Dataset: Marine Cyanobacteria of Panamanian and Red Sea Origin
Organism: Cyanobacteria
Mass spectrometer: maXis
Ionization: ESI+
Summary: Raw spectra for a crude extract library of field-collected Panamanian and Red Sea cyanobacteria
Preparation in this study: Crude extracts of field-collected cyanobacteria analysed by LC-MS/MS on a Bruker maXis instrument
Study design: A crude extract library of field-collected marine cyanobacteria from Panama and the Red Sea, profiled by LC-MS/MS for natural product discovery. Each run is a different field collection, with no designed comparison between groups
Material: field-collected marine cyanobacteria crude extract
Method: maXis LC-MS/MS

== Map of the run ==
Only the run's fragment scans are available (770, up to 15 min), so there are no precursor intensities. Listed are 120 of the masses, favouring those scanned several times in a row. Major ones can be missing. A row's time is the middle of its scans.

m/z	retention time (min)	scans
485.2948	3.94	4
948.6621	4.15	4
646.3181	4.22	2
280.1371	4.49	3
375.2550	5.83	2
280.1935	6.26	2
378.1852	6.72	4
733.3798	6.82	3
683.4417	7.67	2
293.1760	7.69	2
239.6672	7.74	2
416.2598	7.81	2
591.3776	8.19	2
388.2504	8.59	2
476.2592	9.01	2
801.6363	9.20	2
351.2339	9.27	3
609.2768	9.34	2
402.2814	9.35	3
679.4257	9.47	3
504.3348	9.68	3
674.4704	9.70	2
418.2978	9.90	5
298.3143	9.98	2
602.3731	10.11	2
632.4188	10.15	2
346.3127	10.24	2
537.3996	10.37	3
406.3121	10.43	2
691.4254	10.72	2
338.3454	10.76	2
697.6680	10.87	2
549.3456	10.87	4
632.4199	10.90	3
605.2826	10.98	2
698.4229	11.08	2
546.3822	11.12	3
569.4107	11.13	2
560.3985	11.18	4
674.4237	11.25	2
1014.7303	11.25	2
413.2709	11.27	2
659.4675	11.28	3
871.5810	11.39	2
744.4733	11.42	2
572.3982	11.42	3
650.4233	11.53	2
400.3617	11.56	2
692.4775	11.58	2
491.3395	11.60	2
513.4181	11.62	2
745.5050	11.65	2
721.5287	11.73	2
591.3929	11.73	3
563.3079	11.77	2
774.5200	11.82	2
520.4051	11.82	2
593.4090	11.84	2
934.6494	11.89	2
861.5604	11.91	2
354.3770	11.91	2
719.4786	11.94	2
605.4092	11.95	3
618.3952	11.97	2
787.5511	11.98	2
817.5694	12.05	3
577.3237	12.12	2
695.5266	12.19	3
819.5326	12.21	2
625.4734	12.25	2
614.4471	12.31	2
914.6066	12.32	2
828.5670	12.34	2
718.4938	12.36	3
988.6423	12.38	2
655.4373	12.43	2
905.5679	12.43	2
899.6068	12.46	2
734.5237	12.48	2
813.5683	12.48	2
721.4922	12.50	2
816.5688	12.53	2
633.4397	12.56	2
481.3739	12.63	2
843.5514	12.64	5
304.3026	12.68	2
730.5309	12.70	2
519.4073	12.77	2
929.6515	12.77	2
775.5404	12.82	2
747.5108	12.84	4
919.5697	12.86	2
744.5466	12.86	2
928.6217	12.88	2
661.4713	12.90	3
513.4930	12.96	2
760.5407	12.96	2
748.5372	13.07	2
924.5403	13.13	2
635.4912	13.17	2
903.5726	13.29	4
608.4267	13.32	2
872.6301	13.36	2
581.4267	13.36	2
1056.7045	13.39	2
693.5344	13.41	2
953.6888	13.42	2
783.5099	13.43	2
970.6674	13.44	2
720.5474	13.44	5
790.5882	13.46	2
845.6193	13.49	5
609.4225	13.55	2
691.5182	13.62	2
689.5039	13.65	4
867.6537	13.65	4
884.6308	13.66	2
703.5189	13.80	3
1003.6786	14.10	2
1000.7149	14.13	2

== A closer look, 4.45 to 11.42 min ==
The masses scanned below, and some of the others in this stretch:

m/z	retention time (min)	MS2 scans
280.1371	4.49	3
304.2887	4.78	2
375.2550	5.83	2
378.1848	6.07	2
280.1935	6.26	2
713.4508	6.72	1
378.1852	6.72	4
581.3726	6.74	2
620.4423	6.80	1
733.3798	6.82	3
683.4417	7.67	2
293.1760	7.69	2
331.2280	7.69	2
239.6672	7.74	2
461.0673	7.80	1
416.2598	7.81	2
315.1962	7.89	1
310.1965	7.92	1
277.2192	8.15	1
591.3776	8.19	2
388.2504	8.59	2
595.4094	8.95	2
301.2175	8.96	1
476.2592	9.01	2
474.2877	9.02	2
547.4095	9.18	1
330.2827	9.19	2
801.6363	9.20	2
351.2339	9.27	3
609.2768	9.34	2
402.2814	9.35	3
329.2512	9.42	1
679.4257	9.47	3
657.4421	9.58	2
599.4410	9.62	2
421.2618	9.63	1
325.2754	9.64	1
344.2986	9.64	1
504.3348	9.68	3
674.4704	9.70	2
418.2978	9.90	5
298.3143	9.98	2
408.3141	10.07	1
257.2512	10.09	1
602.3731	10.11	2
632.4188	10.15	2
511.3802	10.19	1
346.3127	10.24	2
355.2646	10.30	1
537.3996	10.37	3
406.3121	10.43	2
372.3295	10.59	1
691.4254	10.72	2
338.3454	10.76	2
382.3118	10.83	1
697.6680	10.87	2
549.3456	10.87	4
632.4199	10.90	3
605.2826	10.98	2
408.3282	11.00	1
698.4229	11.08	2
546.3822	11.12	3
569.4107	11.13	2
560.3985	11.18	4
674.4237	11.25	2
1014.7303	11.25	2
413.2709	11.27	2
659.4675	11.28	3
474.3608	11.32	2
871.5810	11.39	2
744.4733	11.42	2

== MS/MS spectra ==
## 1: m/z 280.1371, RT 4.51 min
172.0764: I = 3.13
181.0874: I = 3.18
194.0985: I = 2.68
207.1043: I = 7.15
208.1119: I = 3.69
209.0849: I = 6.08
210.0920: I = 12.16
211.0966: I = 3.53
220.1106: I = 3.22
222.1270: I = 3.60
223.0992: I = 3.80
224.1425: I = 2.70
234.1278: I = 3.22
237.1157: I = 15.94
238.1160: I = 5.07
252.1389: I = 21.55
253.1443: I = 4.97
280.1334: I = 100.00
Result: Ion formula probably C18H18NO2+. Estimated probability 0.81.
Peaks:
- 172.0764 = C11H10NO+ (C7H8O lost)
- 194.0985 = C14H12N+ (C4H6O2 lost)
- 208.1119 = C15H14N+ (C3H4O2 lost)
- 210.0920 = C14H12NO+ (C4H6O lost)
- 220.1106 = C16H14N+ (C2H4O2 lost)
- 222.1270 = C16H16N+ (C2H2O2 lost)
- 224.1425 = C16H18N+ (C2O2 lost)
- 234.1278 = C17H16N+ (CH2O2 lost)
- 252.1389 = C17H18NO+ (CO lost)
- 280.1334 = precursor

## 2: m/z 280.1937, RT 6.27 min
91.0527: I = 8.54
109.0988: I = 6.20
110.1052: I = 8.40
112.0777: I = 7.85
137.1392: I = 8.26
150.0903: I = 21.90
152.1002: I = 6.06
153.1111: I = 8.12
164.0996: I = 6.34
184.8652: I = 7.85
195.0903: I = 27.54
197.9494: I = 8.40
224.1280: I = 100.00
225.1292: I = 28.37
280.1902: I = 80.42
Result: Likely formula C16H25NO3 ([M+H]+, ion C16H26NO3+). A better scan would help confirm this. Estimated probability 0.90.
Peaks:
- 91.0527 = C7H7+ (C9H19NO3 lost)
- 150.0903 = C9H12NO+ (C7H14O2 lost)
- 224.1280 = C12H18NO3+ (C4H8 lost)
- 280.1902 = precursor

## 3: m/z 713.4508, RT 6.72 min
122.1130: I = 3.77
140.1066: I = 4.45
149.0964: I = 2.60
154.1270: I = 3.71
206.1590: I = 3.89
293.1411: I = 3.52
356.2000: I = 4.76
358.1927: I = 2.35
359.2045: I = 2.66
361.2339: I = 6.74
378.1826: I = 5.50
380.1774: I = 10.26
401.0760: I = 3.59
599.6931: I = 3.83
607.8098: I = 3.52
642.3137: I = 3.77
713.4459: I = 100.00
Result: Ion formula probably C36H66NaO12+. This ion alone may not settle the call.

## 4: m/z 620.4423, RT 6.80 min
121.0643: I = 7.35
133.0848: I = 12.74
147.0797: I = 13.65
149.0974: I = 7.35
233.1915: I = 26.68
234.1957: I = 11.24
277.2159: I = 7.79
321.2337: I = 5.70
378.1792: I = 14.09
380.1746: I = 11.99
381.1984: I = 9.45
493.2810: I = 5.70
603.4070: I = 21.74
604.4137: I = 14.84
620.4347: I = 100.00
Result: Ion formula probably C32H62NO10+. A better scan would help confirm this. Estimated probability 0.84.
Peaks:
- 121.0643 = C8H9O+
- 133.0848 = C6H13O3+
- 147.0797 = C10H11O+
- 149.0974 = C10H13O+
- 233.1915 = C16H25O+
- 277.2159 = C18H29O2+
- 378.1792 = C16H28NO9+
- 603.4070 = C32H59O10+ (NH3 lost)
- 620.4347 = precursor

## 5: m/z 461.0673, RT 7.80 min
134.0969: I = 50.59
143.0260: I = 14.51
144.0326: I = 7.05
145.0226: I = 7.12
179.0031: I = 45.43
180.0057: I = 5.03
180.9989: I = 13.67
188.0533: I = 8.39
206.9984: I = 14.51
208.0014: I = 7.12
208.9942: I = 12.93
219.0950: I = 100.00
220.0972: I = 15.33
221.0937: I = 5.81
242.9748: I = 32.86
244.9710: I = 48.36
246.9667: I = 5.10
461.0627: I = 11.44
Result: [M+H]+ of C20H23Cl3N2O2S, probably Barbamide, COC(=CC(=O)N(C)C(Cc1ccccc1)c1nccs1)CC(C)C(Cl)(Cl)Cl. Estimated probability 0.74.
Peaks:
- 134.0969 = C9H12N+
- 188.0533 = C11H10NS+ (*C(Cc1ccccc1)c1nccs1)
- 221.0937 = C16H13O+
- 244.9710 = C9H7Cl2N2S+
- 461.0627 = precursor
Candidates for C20H23Cl3N2O2S [M+H]+, with the chance of each:
- Barbamide, COC(=CC(=O)N(C)C(Cc1ccccc1)c1nccs1)CC(C)C(Cl)(Cl)Cl (0.74)
- not listed (0.26)

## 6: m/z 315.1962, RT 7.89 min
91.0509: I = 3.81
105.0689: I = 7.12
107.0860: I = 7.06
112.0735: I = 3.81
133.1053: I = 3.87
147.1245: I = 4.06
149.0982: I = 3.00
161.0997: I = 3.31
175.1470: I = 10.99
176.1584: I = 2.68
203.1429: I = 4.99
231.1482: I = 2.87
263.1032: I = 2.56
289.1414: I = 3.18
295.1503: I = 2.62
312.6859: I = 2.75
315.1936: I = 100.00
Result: Ion formula probably C20H27O3+.

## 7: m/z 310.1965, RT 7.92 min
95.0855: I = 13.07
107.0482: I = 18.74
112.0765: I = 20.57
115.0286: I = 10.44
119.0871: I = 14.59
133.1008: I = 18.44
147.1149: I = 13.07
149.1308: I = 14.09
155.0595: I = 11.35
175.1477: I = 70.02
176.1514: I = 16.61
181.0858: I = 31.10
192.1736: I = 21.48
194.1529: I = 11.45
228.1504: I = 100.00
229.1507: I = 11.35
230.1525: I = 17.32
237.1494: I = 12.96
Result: Tentatively Janthielamide, CC(C)=CC(=O)NCCC(C)C=CCC(C)C=CC=CCl or a related isomer (C18H28ClNO, [M+H]+). Estimated probability 0.58.
Peaks:
- 95.0855 = C7H11+
- 107.0482 = C7H7O+
- 112.0765 = C6H10NO+ (C12H19Cl lost)
- 119.0871 = C9H11+ (C9H18ClNO lost)
- 133.1008 = C10H13+ (C8H16ClNO lost)
- 149.1308 = C11H17+ (C7H12ClNO lost)
- 175.1477 = C13H19+ (C5H10ClNO lost)
- 192.1736 = C13H22N+ (C5H7ClO lost)
- 194.1529 = C12H20NO+ (C6H9Cl lost)
- 228.1504 = C13H23ClN+ (C5H6O lost)
Candidates for C18H28ClNO [M+H]+, with the chance of each:
- Janthielamide, CC(C)=CC(=O)NCCC(C)C=CCC(C)C=CC=CCl (0.15)
- not listed (0.85)

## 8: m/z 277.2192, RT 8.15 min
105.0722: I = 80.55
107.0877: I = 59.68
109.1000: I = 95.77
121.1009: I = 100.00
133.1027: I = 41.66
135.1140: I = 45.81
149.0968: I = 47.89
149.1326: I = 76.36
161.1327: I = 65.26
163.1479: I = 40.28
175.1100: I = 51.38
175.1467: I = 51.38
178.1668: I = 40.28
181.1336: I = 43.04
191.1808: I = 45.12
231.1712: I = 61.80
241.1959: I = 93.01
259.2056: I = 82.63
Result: Ion formula probably C18H29O2+. A better scan would help confirm this. Estimated probability 0.61.
Peaks:
- 109.1000 = C8H13+ (C10H16O2 lost)
- 121.1009 = C9H13+ (C9H16O2 lost)
- 133.1027 = C10H13+ (C8H16O2 lost)
- 149.0968 = C10H13O+ (C8H16O lost)
- 149.1326 = C11H17+ (C7H12O2 lost)
- 161.1327 = C12H17+ (C6H12O2 lost)
- 163.1479 = C12H19+ (C6H10O2 lost)
- 175.1100 = C12H15O+ (C6H14O lost)
- 175.1467 = C13H19+ (C5H10O2 lost)
- 191.1808 = C14H23+ (C4H6O2 lost)
- 241.1959 = C18H25+ (2 H2O lost)
- 259.2056 = C18H27O+ (H2O lost)

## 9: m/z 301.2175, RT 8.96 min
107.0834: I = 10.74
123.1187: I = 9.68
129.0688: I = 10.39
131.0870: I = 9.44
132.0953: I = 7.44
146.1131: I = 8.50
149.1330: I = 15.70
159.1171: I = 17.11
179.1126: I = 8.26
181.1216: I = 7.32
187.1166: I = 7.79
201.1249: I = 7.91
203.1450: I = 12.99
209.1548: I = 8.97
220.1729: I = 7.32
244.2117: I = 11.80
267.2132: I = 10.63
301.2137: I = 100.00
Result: Ion formula probably C20H29O2+.

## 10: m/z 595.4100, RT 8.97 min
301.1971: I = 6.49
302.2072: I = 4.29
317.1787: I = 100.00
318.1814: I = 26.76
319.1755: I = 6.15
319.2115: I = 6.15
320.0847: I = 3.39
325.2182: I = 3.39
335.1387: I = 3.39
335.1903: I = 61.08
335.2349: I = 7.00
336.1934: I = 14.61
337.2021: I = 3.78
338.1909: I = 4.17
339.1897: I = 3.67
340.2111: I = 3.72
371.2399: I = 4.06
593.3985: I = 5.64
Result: Ion formula probably C36H60KO4+. This ion alone may not settle the call. Much of the strong signal is not assigned to this ion.

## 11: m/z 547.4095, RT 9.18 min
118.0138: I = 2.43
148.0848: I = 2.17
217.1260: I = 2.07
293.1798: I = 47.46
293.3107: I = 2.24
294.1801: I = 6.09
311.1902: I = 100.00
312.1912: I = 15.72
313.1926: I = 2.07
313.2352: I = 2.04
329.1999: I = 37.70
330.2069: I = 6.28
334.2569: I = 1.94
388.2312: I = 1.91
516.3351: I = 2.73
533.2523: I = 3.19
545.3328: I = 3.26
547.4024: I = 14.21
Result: Ion formula probably C32H60KO4+. This ion alone may not settle the call. Much of the strong signal is not assigned to this ion.

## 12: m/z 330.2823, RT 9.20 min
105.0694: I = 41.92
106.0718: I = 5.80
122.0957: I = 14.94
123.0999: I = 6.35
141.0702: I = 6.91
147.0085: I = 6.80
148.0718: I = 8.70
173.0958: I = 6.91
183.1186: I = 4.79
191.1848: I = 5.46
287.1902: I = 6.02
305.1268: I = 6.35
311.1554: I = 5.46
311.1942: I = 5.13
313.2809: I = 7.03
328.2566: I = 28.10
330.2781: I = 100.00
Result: Ion formula probably C22H36NO+.

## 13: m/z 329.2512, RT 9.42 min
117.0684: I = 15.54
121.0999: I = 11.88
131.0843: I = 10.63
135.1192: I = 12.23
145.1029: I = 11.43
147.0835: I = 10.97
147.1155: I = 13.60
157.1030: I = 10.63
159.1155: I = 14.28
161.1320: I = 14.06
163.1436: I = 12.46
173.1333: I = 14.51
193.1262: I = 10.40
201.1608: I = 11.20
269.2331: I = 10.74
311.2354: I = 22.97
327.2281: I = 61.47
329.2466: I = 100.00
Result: Ion formula probably C22H33O2+. A better scan would help confirm this.

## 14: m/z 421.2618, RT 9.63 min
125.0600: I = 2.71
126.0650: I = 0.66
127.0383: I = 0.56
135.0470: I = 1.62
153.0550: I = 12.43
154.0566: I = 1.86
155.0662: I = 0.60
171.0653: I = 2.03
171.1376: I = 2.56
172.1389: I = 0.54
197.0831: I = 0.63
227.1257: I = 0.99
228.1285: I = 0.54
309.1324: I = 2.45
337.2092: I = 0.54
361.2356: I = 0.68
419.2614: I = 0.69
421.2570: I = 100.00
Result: Ion formula probably C22H38NaO6+. Estimated probability 0.66.
Peaks:
- 125.0600 = C7H9O2+
- 153.0550 = C8H9O3+
- 155.0662 = C6H12NaO3+
- 171.0653 = C8H11O4+
- 171.1376 = C10H19O2+
- 197.0831 = C10H13O4+
- 309.1324 = C14H22NaO6+ (C8H16 lost)
- 361.2356 = C20H34NaO4+ (C2H4O2 lost)
- 421.2570 = precursor

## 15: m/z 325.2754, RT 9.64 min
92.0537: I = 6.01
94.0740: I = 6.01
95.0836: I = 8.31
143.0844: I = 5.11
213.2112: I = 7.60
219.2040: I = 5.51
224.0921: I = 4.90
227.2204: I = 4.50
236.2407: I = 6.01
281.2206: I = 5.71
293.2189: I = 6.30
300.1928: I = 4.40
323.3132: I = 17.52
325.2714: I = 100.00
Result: Ion formula probably C20H37O3+. A better scan would help confirm this.

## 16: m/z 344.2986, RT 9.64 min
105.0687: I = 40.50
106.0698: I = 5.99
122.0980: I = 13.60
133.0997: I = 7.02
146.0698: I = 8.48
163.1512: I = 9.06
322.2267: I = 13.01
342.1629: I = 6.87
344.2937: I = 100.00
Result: Ion formula probably C23H38NO+. Estimated probability 0.59.
Peaks:
- 105.0687 = C8H9+
- 122.0980 = C8H12N+
- 133.0997 = C10H13+
- 344.2937 = precursor

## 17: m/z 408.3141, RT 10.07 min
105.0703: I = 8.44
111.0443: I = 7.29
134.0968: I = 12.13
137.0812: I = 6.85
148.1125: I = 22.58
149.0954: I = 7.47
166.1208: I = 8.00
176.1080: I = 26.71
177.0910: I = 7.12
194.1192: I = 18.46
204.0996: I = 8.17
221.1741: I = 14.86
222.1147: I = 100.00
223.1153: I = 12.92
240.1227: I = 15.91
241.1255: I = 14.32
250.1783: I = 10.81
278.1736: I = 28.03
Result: Likely formula C24H41NO4 ([M+H]+, ion C24H42NO4+). A better scan would help confirm this. Estimated probability 0.73.
Peaks:
- 105.0703 = C8H9+
- 111.0443 = C6H7O2+
- 134.0968 = C9H12N+
- 137.0812 = C5H13O4+
- 148.1125 = C10H14N+
- 149.0954 = C10H13O+
- 166.1208 = C10H16NO+
- 176.1080 = C11H14NO+
- 177.0910 = C11H13O2+
- 194.1192 = C11H16NO2+
- 204.0996 = C12H14NO2+
- 221.1741 = C11H25O4+ (C13H17N lost)
- 222.1147 = C12H16NO3+ (C12H26O lost)
- 240.1227 = C12H18NO4+ (C12H24 lost)
- 250.1783 = C15H24NO2+ (C9H18O2 lost)
- 278.1736 = C16H24NO3+ (C8H18O lost)

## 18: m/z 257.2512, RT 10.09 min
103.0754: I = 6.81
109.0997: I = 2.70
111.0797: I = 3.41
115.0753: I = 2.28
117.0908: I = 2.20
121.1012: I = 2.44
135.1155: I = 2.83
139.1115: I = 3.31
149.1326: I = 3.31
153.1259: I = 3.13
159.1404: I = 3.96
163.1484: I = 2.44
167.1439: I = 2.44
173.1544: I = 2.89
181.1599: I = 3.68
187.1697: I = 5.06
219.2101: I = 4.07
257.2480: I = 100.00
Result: Ion formula probably C16H33O2+. Estimated probability 0.80.
Peaks:
- 103.0754 = C5H11O2+ (C11H22 lost)
- 109.0997 = C8H13+
- 111.0797 = C7H11O+
- 115.0753 = C6H11O2+ (C10H22 lost)
- 117.0908 = C6H13O2+ (C10H20 lost)
- 121.1012 = C9H13+
- 135.1155 = C10H15+
- 139.1115 = C9H15O+
- 173.1544 = C10H21O2+ (C6H12 lost)
- 187.1697 = C11H23O2+ (C5H10 lost)
- 257.2480 = precursor
Candidates for C16H32O2 [M+H]+, with the chance of each:
- Methyl pentadecanoate, CCCCCCCCCCCCCCC(=O)OC (0.18)
- not listed (0.82)

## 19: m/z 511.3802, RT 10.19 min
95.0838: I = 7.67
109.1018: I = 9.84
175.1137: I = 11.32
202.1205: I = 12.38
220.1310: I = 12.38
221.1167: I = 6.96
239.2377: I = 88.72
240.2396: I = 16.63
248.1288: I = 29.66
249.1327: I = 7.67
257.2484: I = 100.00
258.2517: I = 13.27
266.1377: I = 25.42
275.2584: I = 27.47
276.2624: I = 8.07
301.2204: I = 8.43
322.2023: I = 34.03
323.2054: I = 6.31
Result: Ion formula probably C28H51N2O6+. This ion alone may not settle the call. Estimated probability 0.58.
Peaks:
- 95.0838 = C7H11+
- 109.1018 = C8H13+
- 175.1137 = C12H15O+
- 221.1167 = C13H17O3+
- 239.2377 = C16H31O+
- 248.1288 = C14H18NO3+
- 257.2484 = C16H33O2+
- 266.1377 = C14H20NO4+
- 275.2584 = C16H35O3+
- 322.2023 = C18H28NO4+ (C10H23NO2 lost)

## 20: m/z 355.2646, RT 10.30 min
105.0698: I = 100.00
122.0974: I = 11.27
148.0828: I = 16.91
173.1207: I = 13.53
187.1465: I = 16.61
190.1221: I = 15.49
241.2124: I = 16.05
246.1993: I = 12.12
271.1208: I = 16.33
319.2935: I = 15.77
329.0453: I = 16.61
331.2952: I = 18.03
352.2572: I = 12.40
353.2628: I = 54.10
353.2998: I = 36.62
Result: Ion formula probably C22H36NaO2+. This ion alone may not settle the call.

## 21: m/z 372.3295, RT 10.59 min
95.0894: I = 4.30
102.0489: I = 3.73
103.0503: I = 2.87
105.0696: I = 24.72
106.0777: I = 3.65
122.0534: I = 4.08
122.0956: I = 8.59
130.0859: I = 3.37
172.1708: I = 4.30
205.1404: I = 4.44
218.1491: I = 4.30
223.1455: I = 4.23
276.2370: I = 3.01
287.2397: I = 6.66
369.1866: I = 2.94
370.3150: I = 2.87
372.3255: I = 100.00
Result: Ion formula probably C25H42NO+. Estimated probability 0.55.
Peaks:
- 105.0696 = C8H9+
- 122.0956 = C8H12N+
- 172.1708 = C10H22NO+
- 287.2397 = C20H31O+ (C5H11N lost)
- 372.3255 = precursor

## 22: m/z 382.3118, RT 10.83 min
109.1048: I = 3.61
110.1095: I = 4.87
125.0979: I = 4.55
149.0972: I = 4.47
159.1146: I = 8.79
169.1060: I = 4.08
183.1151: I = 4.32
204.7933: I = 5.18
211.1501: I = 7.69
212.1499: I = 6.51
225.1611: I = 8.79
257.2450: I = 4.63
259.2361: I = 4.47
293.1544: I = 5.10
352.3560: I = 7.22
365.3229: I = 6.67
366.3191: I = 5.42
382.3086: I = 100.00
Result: Composition C24H41NNaO+; not identified further. This ion alone may not settle the call.

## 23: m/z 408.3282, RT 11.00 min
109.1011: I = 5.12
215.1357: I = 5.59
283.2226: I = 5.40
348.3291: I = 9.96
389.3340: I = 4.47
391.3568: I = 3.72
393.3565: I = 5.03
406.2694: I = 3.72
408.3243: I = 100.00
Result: Ion formula probably C26H43NNaO+. This ion alone may not settle the call.

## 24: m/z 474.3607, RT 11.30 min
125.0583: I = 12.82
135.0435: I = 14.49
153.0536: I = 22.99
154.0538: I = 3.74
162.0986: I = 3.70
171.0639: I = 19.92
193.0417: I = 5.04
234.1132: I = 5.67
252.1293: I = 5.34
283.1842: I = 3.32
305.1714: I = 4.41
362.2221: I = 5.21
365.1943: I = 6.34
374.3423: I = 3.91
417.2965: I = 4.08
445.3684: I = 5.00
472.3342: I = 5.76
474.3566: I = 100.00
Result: Ion formula probably C29H48NO4+. A better scan would help confirm this. Estimated probability 0.83.
Peaks:
- 125.0583 = C7H9O2+
- 135.0435 = C8H7O2+
- 153.0536 = C8H9O3+
- 171.0639 = C8H11O4+
- 234.1132 = C13H16NO3+
- 305.1714 = C18H25O4+ (C11H23N lost)
- 374.3423 = C25H44NO+ (C4H4O3 lost)
- 417.2965 = C26H41O4+ (C3H7N lost)
- 474.3566 = precursor

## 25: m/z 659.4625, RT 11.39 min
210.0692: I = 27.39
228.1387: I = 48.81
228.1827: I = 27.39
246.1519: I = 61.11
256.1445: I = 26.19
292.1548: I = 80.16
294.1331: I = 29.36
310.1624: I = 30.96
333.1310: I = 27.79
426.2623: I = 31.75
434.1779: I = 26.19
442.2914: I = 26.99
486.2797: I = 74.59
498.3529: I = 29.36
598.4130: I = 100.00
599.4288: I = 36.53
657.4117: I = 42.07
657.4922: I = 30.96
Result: Likely formula C36H64N2O7 ([M+Na]+, ion C36H64N2NaO7+). A better scan would help confirm this. Estimated probability 0.76.
Peaks:
- 228.1387 = C15H18NO+
- 426.2623 = C24H37NNaO4+
- 442.2914 = C25H41NNaO4+
- 486.2797 = C26H41NNaO6+ (C10H23NO lost)
- 498.3529 = C29H49NNaO4+ (C7H15NO3 lost)
- 598.4130 = C34H57NNaO6+ (C2H7NO lost)
- 599.4288 = C35H60NaO6+ (CH4N2O lost)

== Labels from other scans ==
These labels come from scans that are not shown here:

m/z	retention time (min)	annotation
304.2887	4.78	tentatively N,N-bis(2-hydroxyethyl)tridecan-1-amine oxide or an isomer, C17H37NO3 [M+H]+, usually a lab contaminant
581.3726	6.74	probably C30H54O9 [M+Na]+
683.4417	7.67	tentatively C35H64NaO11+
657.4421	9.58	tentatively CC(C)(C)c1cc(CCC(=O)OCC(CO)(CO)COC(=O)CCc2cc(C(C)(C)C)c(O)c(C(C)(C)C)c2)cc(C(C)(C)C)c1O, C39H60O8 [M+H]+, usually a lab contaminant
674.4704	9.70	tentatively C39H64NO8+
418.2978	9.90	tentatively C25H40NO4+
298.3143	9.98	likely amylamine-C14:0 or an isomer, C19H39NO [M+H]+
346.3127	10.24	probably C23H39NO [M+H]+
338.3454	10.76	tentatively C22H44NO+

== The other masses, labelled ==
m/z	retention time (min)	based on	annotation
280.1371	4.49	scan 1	tentatively C18H18NO2+
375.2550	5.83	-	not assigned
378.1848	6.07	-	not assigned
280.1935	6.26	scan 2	probably C16H25NO3 [M+H]+
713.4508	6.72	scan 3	tentatively C36H66NaO12+
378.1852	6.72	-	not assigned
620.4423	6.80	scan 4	tentatively C32H62NO10+
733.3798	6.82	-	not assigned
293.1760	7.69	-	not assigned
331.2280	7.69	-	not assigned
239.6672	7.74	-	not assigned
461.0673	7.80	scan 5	likely Barbamide, C20H23Cl3N2O2S [M+H]+
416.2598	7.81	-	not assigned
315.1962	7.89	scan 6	tentatively C20H27O3+
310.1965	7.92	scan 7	tentatively Janthielamide or an isomer, C18H28ClNO [M+H]+
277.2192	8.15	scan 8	tentatively C18H29O2+
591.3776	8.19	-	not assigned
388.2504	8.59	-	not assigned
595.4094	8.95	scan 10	tentatively C36H60KO4+ (the spectrum may be mixed)
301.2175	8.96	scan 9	tentatively C20H29O2+
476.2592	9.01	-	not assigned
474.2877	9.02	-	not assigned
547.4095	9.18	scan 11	tentatively C32H60KO4+ (the spectrum may be mixed)
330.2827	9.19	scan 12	tentatively C22H36NO+
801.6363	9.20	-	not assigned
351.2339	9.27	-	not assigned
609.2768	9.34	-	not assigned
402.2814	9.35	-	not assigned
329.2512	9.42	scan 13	tentatively C22H33O2+
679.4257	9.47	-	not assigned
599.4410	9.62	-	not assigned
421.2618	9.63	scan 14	tentatively C22H38NaO6+
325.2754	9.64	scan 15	tentatively C20H37O3+
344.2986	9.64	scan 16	tentatively C23H38NO+
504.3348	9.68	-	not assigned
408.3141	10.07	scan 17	probably C24H41NO4 [M+H]+
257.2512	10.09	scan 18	tentatively C16H33O2+
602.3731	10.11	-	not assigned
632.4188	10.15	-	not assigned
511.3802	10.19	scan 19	tentatively C28H51N2O6+
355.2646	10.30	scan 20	tentatively C22H36NaO2+
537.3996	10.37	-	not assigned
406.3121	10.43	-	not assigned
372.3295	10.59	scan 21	tentatively C25H42NO+
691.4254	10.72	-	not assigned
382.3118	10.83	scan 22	probably C24H41NNaO+
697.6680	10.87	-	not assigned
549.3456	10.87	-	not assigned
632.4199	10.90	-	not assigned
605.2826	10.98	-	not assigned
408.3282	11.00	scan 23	tentatively C26H43NNaO+
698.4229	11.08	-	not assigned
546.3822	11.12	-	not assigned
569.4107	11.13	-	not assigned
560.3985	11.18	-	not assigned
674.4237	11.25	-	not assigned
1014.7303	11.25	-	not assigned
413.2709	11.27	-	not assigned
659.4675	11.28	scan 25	probably C36H64N2O7 [M+Na]+
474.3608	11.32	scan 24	tentatively C29H48NO4+
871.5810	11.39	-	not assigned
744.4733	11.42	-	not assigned